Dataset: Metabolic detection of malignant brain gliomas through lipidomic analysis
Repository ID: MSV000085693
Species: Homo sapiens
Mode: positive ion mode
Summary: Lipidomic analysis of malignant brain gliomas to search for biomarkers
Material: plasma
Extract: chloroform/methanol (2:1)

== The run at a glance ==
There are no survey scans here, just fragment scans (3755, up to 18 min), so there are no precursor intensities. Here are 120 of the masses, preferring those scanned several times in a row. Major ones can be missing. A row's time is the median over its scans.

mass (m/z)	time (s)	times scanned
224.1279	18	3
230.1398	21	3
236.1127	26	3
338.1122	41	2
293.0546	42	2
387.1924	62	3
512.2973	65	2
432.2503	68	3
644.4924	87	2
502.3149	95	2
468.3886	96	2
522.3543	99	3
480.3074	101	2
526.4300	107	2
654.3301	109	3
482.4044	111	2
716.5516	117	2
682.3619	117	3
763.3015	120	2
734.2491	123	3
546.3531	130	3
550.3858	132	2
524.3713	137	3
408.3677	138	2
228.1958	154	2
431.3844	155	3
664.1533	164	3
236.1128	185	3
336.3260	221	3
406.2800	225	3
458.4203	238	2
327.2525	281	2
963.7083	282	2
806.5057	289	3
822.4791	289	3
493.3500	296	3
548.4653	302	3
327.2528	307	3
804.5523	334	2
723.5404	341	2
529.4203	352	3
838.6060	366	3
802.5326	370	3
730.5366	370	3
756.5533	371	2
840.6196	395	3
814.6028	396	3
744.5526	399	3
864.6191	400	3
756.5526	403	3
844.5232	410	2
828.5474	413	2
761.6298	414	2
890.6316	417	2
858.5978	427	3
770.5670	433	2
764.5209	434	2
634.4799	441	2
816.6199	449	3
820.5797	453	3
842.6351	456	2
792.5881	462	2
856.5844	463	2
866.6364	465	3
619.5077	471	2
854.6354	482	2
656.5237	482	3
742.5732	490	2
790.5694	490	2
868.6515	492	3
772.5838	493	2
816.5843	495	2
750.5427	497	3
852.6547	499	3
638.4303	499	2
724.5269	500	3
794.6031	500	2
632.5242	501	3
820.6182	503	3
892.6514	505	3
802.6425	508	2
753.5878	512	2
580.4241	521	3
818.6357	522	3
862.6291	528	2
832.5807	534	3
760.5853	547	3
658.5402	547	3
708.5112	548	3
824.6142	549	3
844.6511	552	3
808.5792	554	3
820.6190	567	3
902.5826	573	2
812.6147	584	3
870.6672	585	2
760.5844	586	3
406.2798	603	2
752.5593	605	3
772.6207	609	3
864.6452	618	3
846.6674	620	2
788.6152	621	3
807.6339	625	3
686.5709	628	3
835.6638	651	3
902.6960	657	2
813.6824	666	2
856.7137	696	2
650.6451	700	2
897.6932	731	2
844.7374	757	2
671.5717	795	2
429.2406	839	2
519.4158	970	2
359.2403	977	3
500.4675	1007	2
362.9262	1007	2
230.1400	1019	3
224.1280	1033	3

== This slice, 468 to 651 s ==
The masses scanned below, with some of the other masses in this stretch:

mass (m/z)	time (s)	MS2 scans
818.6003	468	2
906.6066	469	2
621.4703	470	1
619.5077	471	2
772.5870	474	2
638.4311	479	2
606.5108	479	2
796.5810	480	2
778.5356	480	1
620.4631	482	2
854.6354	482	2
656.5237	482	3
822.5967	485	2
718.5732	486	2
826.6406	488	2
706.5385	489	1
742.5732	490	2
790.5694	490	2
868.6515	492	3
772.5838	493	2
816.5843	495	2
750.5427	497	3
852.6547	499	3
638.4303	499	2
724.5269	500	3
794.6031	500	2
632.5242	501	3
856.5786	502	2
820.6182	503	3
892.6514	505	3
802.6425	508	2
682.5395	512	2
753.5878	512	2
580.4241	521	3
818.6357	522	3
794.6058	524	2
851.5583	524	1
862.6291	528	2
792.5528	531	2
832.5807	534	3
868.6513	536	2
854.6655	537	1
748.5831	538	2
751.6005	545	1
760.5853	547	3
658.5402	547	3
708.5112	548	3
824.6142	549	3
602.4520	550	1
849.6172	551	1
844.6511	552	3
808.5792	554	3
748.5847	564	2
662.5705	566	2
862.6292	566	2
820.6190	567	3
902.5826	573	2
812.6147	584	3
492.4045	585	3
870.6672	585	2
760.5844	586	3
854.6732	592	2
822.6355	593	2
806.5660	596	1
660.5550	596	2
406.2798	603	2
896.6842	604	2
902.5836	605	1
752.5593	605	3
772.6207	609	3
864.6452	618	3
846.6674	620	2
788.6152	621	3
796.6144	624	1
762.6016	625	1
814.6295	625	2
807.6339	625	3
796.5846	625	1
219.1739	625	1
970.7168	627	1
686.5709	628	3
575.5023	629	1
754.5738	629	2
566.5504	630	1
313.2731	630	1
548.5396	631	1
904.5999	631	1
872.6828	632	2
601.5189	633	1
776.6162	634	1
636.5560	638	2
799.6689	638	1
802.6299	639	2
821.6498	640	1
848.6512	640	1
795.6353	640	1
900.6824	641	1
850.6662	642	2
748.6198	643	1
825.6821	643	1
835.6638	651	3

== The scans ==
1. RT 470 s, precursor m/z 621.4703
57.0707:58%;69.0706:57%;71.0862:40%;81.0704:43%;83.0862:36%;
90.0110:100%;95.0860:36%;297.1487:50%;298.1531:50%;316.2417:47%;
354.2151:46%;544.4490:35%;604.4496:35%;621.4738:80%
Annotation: Low-mass fragments fit 95.0860 C7H11+, 83.0862 C6H11+, 81.0704 C6H9+, 71.0862 C5H11+, 69.0706 C5H9+, 57.0707 C4H9+.

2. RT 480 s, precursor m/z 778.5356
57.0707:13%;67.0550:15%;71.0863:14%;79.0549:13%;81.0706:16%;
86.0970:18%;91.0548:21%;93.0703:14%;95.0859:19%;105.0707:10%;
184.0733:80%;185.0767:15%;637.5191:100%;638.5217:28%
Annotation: The ion is C44H77NO8P+.
Assigned peaks:
  m/z 57.0707 C4H9+
  m/z 67.0550 C5H7+
  m/z 71.0863 C5H11+
  m/z 79.0549 C6H7+
  m/z 81.0706 C6H9+
  m/z 86.0970 C5H12N+
  m/z 91.0548 C7H7+
  m/z 93.0703 C7H9+
  m/z 95.0859 C7H11+
  m/z 105.0707 C8H9+
  m/z 184.0733 C5H15NO4P+

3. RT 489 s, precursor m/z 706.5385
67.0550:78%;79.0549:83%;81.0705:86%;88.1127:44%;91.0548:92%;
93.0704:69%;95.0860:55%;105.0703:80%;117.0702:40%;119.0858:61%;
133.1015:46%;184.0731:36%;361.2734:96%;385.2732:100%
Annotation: Formula candidates: C38H77NO8P+, score 0.67; C45H72NO5+, score 0.09. If right, neutral C38H76NO8P, [M+H]+. Under C38H77NO8P+: assigned product ions: 361.2734 C23H37O3+, 184.0731 C5H15NO4P+, 133.1015 C10H13+, 119.0858 C9H11+, 117.0702 C9H9+, 105.0703 C8H9+, 95.0860 C7H11+, 93.0704 C7H9+, 91.0548 C7H7+, 88.1127 C5H14N+, 81.0705 C6H9+, 79.0549 C6H7+, 67.0550 C5H7+.

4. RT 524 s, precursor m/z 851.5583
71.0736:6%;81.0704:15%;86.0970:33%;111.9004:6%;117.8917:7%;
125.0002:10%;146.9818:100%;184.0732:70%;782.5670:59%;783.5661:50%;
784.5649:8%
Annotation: Low-mass fragments fit 86.0970 C5H12N+, 81.0704 C6H9+.

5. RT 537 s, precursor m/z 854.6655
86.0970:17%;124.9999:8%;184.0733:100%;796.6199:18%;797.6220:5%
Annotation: Best ion formula, uncertain: C49H93NO8P+.
Assigned peaks:
  m/z 86.0970 C5H12N+
  m/z 124.9999 C2H6O4P+
  m/z 184.0733 C5H15NO4P+
  m/z 796.6199 C46H87NO7P+ (C3H6O lost)

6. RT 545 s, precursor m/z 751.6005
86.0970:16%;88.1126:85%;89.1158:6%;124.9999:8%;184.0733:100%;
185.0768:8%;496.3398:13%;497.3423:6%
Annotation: Low-mass fragments fit 88.1126 C5H14N+, 86.0970 C5H12N+.

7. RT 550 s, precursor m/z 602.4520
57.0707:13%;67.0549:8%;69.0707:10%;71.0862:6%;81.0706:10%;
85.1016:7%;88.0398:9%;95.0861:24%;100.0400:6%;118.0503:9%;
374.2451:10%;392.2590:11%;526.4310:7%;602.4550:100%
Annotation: Low-mass fragments fit 118.0503 C4H8NO3+, 100.0400 C4H6NO2+, 95.0861 C7H11+, 88.0398 C3H6NO2+, 85.1016 C6H13+, 81.0706 C6H9+, 71.0862 C5H11+, 69.0707 C5H9+, 67.0549 C5H7+, 57.0707 C4H9+. Formula candidates: C35H60N3O5+, score 0.09.

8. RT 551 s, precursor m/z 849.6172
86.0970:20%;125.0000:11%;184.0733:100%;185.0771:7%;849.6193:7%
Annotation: Best ion formula, uncertain: C49H87NO8P+.

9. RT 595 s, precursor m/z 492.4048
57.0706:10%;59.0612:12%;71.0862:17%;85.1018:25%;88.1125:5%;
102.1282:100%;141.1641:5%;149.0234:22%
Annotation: The ion is C30H54NO4+. Class: Benzene and substituted derivatives.
Assigned peaks:
  m/z 57.0706 C4H9+
  m/z 71.0862 C5H11+
  m/z 85.1018 C6H13+
  m/z 141.1641 C10H21+
  m/z 149.0234 C8H5O3+

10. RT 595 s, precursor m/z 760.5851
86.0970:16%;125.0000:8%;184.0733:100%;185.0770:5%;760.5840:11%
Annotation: phosphatidylcholine; PC 34:1; C42H82NO8P; [M+H]+. Sum composition; the individual chains are not resolved.
Assigned peaks:
  m/z 86.0970 C5H12N+
  m/z 125.0000 C2H6O4P+
  m/z 184.0733 C5H15NO4P+
  m/z 760.5840 C42H83NO8P+ precursor

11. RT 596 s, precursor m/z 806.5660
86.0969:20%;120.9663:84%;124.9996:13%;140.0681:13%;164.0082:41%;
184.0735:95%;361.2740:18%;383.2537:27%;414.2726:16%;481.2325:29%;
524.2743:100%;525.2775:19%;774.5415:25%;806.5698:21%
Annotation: Fragments are those of a phosphatidylcholine. Mass fits PC 38:6, C46H80NO8P, as [M+H]+. Only the total of carbons and double bonds is known.
Assigned peaks:
  m/z 86.0969 C5H12N+
  m/z 124.9996 C2H6O4P+
  m/z 184.0735 C5H15NO4P+
  m/z 361.2740 C23H37O3+
  m/z 774.5415 C45H77NO7P+ (CH4O lost)
  m/z 806.5698 C46H81NO8P+ precursor

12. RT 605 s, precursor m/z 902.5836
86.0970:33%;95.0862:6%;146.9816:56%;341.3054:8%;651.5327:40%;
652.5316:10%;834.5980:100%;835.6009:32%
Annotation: Best ion formula, uncertain: C49H86NNaO10P+. This ion alone may not settle the call.
Assigned peaks:
  m/z 86.0970 C5H12N+
  m/z 95.0862 C7H11+
  m/z 146.9816 C2H5NaO4P+
  m/z 341.3054 C21H41O3+

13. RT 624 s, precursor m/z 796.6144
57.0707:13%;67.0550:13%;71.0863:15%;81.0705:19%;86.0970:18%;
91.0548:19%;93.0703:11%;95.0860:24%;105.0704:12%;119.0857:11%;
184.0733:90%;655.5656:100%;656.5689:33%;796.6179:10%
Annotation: Low-mass fragments fit 119.0857 C9H11+, 105.0704 C8H9+, 95.0860 C7H11+, 93.0703 C7H9+, 91.0548 C7H7+, 86.0970 C5H12N+, 81.0705 C6H9+, 71.0863 C5H11+, 67.0550 C5H7+, 57.0707 C4H9+. Possible markers: 91.0548 (benzyl or tropylium).

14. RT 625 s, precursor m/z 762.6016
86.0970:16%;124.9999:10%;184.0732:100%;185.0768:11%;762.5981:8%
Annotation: [M+H]+ of PC 34:0, C42H84NO8P (rule-based lipid annotation). Sum composition; the individual chains are not resolved.
Assigned peaks:
  m/z 86.0970 C5H12N+
  m/z 124.9999 C2H6O4P+
  m/z 184.0732 C5H15NO4P+
  m/z 762.5981 C42H85NO8P+ precursor

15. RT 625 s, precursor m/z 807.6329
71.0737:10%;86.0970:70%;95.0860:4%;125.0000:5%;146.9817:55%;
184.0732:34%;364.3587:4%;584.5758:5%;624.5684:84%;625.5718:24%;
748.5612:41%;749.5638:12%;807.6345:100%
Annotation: Lipid SM 40:2;O2 (C45H89N2O6P, [M+Na]+); chains and positions are not fixed.
Assigned peaks:
  m/z 86.0970 C5H12N+
  m/z 95.0860 C7H11+
  m/z 146.9817 C2H5NaO4P+
  m/z 364.3587 C24H46NO+
  m/z 748.5612 C42H80NNaO6P+ (C3H9N lost)
  m/z 807.6345 C45H89N2NaO6P+ precursor

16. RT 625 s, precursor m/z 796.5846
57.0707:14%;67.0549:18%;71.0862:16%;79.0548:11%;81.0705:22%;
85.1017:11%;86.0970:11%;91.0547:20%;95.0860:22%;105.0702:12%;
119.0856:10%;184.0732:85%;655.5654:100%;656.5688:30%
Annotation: The ion is C45H83NO8P+. Class: Glycerophospholipids.
Assigned peaks:
  m/z 57.0707 C4H9+
  m/z 67.0549 C5H7+
  m/z 71.0862 C5H11+
  m/z 79.0548 C6H7+
  m/z 81.0705 C6H9+
  m/z 85.1017 C6H13+
  m/z 86.0970 C5H12N+
  m/z 91.0547 C7H7+
  m/z 95.0860 C7H11+
  m/z 105.0702 C8H9+
  m/z 119.0856 C9H11+
  m/z 184.0732 C5H15NO4P+
  m/z 655.5654 C43H75O4+

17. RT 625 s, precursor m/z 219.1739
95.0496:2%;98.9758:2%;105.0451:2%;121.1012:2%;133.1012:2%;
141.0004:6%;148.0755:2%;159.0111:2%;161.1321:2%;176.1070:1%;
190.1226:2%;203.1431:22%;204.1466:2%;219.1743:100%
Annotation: The ion is C15H23O+.
Assigned peaks:
  m/z 95.0496 C6H7O+
  m/z 121.1012 C9H13+ (C6H10O lost)
  m/z 133.1012 C10H13+ (C5H10O lost)
  m/z 161.1321 C12H17+ (C3H6O lost)
  m/z 203.1431 C14H19O+ (CH4 lost)
  m/z 219.1743 C15H23O+ precursor

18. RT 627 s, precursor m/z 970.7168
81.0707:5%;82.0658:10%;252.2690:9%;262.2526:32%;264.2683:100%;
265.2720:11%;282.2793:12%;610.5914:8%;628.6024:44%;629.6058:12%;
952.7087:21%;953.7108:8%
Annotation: Likely formula C54H99NO13 ([M+H]+, ion C54H100NO13+). Class: Sphingolipids.
Assigned peaks:
  m/z 81.0707 C6H9+
  m/z 82.0658 C5H8N+
  m/z 252.2690 C17H34N+
  m/z 262.2526 C18H32N+
  m/z 264.2683 C18H34N+
  m/z 282.2793 C18H36NO+
  m/z 952.7087 C54H98NO12+ (H2O lost)

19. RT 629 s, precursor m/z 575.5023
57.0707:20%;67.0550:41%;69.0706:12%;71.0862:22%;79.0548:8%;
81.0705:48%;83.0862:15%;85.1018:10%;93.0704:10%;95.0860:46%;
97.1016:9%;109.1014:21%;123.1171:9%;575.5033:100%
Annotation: The ion is C37H67O4+. Class: Glycerolipids.
Assigned peaks:
  m/z 57.0707 C4H9+
  m/z 67.0550 C5H7+
  m/z 69.0706 C5H9+
  m/z 71.0862 C5H11+
  m/z 79.0548 C6H7+
  m/z 81.0705 C6H9+
  m/z 83.0862 C6H11+
  m/z 85.1018 C6H13+
  m/z 93.0704 C7H9+
  m/z 95.0860 C7H11+
  m/z 97.1016 C7H13+
  m/z 109.1014 C8H13+
  m/z 123.1171 C9H15+
  m/z 575.5033 C37H67O4+ precursor

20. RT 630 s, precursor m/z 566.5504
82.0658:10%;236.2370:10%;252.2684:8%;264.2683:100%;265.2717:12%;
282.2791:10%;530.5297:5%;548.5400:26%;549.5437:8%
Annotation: Lipid: Cer 18:1;O2/18:0 (C36H71NO3, [M+H]+). Double-bond positions are not determined.
Assigned peaks:
  m/z 82.0658 C5H8N+
  m/z 236.2370 C16H30N+
  m/z 252.2684 C17H34N+
  m/z 264.2683 C18H34N+
  m/z 282.2791 C18H36NO+
  m/z 530.5297 C36H68NO+ (2 H2O lost)
  m/z 548.5400 C36H70NO2+ (H2O lost)

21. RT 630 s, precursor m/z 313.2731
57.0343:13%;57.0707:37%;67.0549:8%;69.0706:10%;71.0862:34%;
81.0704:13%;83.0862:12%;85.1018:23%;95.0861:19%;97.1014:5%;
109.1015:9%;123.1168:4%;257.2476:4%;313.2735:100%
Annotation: The ion is C19H37O3+. Class: Glycerolipids.
Assigned peaks:
  m/z 57.0343 C3H5O+
  m/z 57.0707 C4H9+
  m/z 67.0549 C5H7+
  m/z 69.0706 C5H9+
  m/z 71.0862 C5H11+
  m/z 81.0704 C6H9+
  m/z 83.0862 C6H11+
  m/z 85.1018 C6H13+
  m/z 95.0861 C7H11+
  m/z 97.1014 C7H13+
  m/z 109.1015 C8H13+
  m/z 123.1168 C9H15+
  m/z 257.2476 C16H33O2+ (C3H4O lost)
  m/z 313.2735 C19H37O3+ precursor

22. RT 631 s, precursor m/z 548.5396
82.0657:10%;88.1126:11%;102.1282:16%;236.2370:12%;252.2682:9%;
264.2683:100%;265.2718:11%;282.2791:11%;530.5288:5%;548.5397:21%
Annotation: Appears at about the same time as scan 20, and the two masses fit one molecule, C36H71NO3, as [M+H]+ there and [M+H-H2O]+ here. So this ion is probably C36H70NO2+.
Assigned peaks:
  m/z 82.0657 C5H8N+
  m/z 88.1126 C5H14N+
  m/z 102.1282 C6H16N+
  m/z 236.2370 C16H30N+
  m/z 252.2682 C17H34N+
  m/z 264.2683 C18H34N+
  m/z 282.2791 C18H36NO+
  m/z 530.5288 C36H68NO+ (H2O lost)
  m/z 548.5397 C36H70NO2+ precursor

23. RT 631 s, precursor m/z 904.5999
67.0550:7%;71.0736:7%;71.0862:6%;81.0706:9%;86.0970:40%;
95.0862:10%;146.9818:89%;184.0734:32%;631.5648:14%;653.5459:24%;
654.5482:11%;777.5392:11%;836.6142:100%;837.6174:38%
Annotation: Low-mass fragments fit 95.0862 C7H11+, 86.0970 C5H12N+, 81.0706 C6H9+, 71.0862 C5H11+, 67.0550 C5H7+.

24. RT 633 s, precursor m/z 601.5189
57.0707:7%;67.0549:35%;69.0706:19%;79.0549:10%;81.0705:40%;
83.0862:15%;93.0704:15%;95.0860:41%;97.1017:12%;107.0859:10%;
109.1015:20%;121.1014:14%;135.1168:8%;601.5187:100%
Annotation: Likely formula C39H70O5 ([M+H-H2O]+, ion C39H69O4+). Class: Glycerolipids.
Assigned peaks:
  m/z 57.0707 C4H9+
  m/z 67.0549 C5H7+
  m/z 69.0706 C5H9+
  m/z 79.0549 C6H7+
  m/z 81.0705 C6H9+
  m/z 83.0862 C6H11+
  m/z 93.0704 C7H9+
  m/z 95.0860 C7H11+
  m/z 97.1017 C7H13+
  m/z 107.0859 C8H11+
  m/z 109.1015 C8H13+
  m/z 121.1014 C9H13+
  m/z 135.1168 C10H15+
  m/z 601.5187 C39H69O4+ precursor

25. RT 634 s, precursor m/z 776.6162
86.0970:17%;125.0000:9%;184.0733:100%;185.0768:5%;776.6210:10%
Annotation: [M+H]+ of PC 35:0, C43H86NO8P (rule-based lipid annotation). Only the total of carbons and double bonds is known.
Assigned peaks:
  m/z 86.0970 C5H12N+
  m/z 125.0000 C2H6O4P+
  m/z 184.0733 C5H15NO4P+
  m/z 776.6210 C43H87NO8P+ precursor

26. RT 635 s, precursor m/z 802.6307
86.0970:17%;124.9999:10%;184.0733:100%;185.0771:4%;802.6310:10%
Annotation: PC 37:1, C45H88NO8P, [M+H]+; phosphatidylcholine by its class-specific fragments. Sum composition; the individual chains are not resolved.
Assigned peaks:
  m/z 86.0970 C5H12N+
  m/z 124.9999 C2H6O4P+
  m/z 184.0733 C5H15NO4P+
  m/z 802.6310 C45H89NO8P+ precursor

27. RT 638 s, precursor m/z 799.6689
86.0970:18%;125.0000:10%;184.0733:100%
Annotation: Fragments are those of a sphingomyelin. Mass fits SM 41:2;O2, C46H91N2O6P, as [M+H]+.
Assigned peaks:
  m/z 86.0970 C5H12N+
  m/z 125.0000 C2H6O4P+
  m/z 184.0733 C5H15NO4P+

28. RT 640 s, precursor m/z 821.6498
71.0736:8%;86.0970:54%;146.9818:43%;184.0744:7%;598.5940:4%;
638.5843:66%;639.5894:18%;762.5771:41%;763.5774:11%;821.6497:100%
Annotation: Comes out with scan 27, and together they fit one molecule, C46H91N2O6P, as [M+H]+ there and [M+Na]+ here. So this ion is probably C46H91N2NaO6P+.
Assigned peaks:
  m/z 86.0970 C5H12N+
  m/z 146.9818 C2H5NaO4P+
  m/z 762.5771 C43H82NNaO6P+ (C3H9N lost)
  m/z 763.5774 C42H81N2NaO6P+ (C4H10 lost)
  m/z 821.6497 C46H91N2NaO6P+ precursor

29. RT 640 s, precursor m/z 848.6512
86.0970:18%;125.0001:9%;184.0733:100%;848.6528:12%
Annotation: ether phosphatidylcholine; PC O-42:6; C50H90NO7P; [M+H]+.
Assigned peaks:
  m/z 86.0970 C5H12N+
  m/z 125.0001 C2H6O4P+
  m/z 184.0733 C5H15NO4P+
  m/z 848.6528 C50H91NO7P+ precursor

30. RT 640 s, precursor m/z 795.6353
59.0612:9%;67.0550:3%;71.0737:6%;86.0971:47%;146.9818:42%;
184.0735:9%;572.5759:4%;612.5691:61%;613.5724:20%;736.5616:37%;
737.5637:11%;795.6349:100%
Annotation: Lipid SM 39:1;O2 (C44H89N2O6P, [M+Na]+); chains and positions are not fixed.
Assigned peaks:
  m/z 59.0612 C2H7N2+
  m/z 67.0550 C5H7+
  m/z 86.0971 C5H12N+
  m/z 146.9818 C2H5NaO4P+
  m/z 736.5616 C41H80NNaO6P+ (C3H9N lost)
  m/z 795.6349 C44H89N2NaO6P+ precursor

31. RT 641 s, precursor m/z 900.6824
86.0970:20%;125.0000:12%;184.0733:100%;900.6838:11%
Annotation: The ion is C54H95NO7P+. Class: Glycerophospholipids.
Assigned peaks:
  m/z 86.0970 C5H12N+
  m/z 125.0000 C2H6O4P+
  m/z 184.0733 C5H15NO4P+
  m/z 900.6838 C54H95NO7P+ precursor

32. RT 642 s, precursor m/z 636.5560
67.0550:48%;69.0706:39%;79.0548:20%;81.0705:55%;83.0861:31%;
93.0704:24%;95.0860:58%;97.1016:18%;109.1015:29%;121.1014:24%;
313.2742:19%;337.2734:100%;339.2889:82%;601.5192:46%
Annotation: Comes out with scan 24, and the two masses fit one molecule, C39H70O5, as [M+H-H2O]+ there and [M+NH4]+ here. DG 18:1_18:2, C39H70O5, [M+NH4]+; diacylglycerol by its class-specific fragments.
Assigned peaks:
  m/z 67.0550 C5H7+
  m/z 69.0706 C5H9+
  m/z 79.0548 C6H7+
  m/z 81.0705 C6H9+
  m/z 83.0861 C6H11+
  m/z 93.0704 C7H9+
  m/z 95.0860 C7H11+
  m/z 97.1016 C7H13+
  m/z 109.1015 C8H13+
  m/z 121.1014 C9H13+
  m/z 313.2742 C19H37O3+
  m/z 337.2734 C21H37O3+
  m/z 339.2889 C21H39O3+
  m/z 601.5192 C39H69O4+ (H2O + NH3 lost)

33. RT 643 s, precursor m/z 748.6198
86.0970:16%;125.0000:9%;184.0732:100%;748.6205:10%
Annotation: [M+H]+ of PC O-34:0, C42H86NO7P (rule-based lipid annotation). Sum composition; the individual chains are not resolved.
Assigned peaks:
  m/z 86.0970 C5H12N+
  m/z 125.0000 C2H6O4P+
  m/z 184.0732 C5H15NO4P+
  m/z 748.6205 C42H87NO7P+ precursor

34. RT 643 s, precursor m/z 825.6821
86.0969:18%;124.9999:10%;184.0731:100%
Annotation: The ion is C48H94N2O6P+.
Assigned peaks:
  m/z 86.0969 C5H12N+
  m/z 124.9999 C2H6O4P+
  m/z 184.0731 C5H15NO4P+

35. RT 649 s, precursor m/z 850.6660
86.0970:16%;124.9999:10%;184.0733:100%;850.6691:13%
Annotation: Level 3: PC O-42:5 | C50H92NO7P | [M+H]+.
Assigned peaks:
  m/z 86.0970 C5H12N+
  m/z 124.9999 C2H6O4P+
  m/z 184.0733 C5H15NO4P+
  m/z 850.6691 C50H93NO7P+ precursor

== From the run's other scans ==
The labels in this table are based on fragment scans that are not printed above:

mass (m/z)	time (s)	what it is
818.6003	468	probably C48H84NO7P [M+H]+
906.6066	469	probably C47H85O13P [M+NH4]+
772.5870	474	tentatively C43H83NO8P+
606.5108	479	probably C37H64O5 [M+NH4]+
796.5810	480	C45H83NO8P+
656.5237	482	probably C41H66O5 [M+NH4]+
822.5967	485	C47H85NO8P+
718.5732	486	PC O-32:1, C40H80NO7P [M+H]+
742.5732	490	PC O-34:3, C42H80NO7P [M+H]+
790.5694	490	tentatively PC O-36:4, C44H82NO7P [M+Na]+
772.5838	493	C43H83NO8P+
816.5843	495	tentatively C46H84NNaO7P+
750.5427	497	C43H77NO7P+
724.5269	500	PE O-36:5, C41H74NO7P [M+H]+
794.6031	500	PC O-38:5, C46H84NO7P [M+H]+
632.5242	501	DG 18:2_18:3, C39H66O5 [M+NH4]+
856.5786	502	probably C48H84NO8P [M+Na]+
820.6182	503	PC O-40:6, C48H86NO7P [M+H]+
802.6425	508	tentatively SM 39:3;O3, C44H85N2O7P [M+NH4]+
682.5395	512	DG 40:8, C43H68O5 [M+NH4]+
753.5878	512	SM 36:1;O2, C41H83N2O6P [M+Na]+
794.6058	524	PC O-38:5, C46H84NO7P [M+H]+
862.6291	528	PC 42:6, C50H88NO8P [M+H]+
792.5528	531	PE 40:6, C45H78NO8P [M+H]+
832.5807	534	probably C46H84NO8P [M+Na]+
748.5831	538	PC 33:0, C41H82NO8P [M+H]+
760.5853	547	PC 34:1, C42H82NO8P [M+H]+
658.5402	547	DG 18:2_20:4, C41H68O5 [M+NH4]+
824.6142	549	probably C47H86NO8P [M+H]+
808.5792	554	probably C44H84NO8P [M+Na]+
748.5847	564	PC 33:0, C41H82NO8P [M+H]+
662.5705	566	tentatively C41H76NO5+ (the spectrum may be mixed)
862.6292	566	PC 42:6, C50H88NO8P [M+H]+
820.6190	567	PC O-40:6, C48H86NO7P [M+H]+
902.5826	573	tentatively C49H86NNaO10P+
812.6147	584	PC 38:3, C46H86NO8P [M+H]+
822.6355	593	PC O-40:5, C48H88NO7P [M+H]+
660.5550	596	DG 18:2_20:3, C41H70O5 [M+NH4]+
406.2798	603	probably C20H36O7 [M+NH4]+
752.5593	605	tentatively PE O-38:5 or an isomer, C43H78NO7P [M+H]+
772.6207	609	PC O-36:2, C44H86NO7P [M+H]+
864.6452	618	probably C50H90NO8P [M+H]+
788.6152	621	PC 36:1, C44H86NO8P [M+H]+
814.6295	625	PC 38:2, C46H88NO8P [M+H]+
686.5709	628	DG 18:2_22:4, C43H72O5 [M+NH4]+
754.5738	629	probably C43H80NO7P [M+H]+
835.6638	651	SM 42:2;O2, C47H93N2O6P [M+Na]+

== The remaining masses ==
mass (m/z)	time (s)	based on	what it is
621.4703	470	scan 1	unassigned
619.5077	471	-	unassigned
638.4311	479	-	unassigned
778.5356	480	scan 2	C44H77NO8P+
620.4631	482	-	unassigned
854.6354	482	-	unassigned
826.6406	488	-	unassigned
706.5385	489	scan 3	unassigned
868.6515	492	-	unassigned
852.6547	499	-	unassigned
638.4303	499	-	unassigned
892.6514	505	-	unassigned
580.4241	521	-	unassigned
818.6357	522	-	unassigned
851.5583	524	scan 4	unassigned
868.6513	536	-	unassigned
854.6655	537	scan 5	tentatively C49H93NO8P+
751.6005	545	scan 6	unassigned
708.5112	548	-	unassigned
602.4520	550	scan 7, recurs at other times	unassigned (perhaps background, or a peak's tail)
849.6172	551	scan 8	perhaps an isotope peak of C49H87NO8P+
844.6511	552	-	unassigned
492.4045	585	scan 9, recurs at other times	C30H54NO4+ (perhaps background, or a peak's tail)
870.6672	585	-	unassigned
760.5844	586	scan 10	PC 34:1, C42H82NO8P [M+H]+
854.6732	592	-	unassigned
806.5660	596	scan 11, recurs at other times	PC 38:6, C46H80NO8P [M+H]+ (perhaps background, or a peak's tail)
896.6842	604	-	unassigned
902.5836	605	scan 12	tentatively C49H86NNaO10P+
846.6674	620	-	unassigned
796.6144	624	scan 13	unassigned
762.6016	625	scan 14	PC 34:0, C42H84NO8P [M+H]+
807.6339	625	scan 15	SM 40:2;O2, C45H89N2O6P [M+Na]+
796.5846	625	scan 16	C45H83NO8P+
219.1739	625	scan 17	C15H23O+
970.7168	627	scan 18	probably C54H99NO13 [M+H]+
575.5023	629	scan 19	C37H67O4+
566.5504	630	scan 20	Cer 18:1;O2/18:0, C36H71NO3 [M+H]+
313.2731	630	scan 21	C19H37O3+
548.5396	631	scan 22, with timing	probably [M+H-H2O]+ of the molecule that gives 566.5504 (Cer 18:1;O2/18:0)
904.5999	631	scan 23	unassigned
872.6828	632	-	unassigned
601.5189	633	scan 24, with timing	probably [M+H-H2O]+ of the molecule that gives 636.5560 (DG 18:1_18:2)
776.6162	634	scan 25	PC 35:0, C43H86NO8P [M+H]+
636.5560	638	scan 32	DG 18:1_18:2, C39H70O5 [M+NH4]+
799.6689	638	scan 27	SM 41:2;O2, C46H91N2O6P [M+H]+
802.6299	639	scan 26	PC 37:1, C45H88NO8P [M+H]+
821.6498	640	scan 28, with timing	probably [M+Na]+ of the molecule that gives 799.6689 (SM 41:2;O2)
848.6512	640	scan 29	PC O-42:6, C50H90NO7P [M+H]+
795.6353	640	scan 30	SM 39:1;O2, C44H89N2O6P [M+Na]+
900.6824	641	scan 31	C54H95NO7P+
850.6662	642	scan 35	PC O-42:5, C50H92NO7P [M+H]+
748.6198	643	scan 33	PC O-34:0, C42H86NO7P [M+H]+
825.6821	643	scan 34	C48H94N2O6P+

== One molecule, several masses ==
- At 630 s, 2 masses probably come from one molecule, Cer 18:1;O2/18:0 (C36H71NO3): 566.5504 [M+H]+ and 548.5396 [M+H-H2O]+.
- At 638 s, 2 masses probably come from one molecule, DG 18:1_18:2 (C39H70O5): 636.5560 [M+NH4]+ and 601.5189 [M+H-H2O]+.
- At 638 s, 2 masses probably come from one molecule, SM 41:2;O2 (C46H91N2O6P): 799.6689 [M+H]+ and 821.6498 [M+Na]+.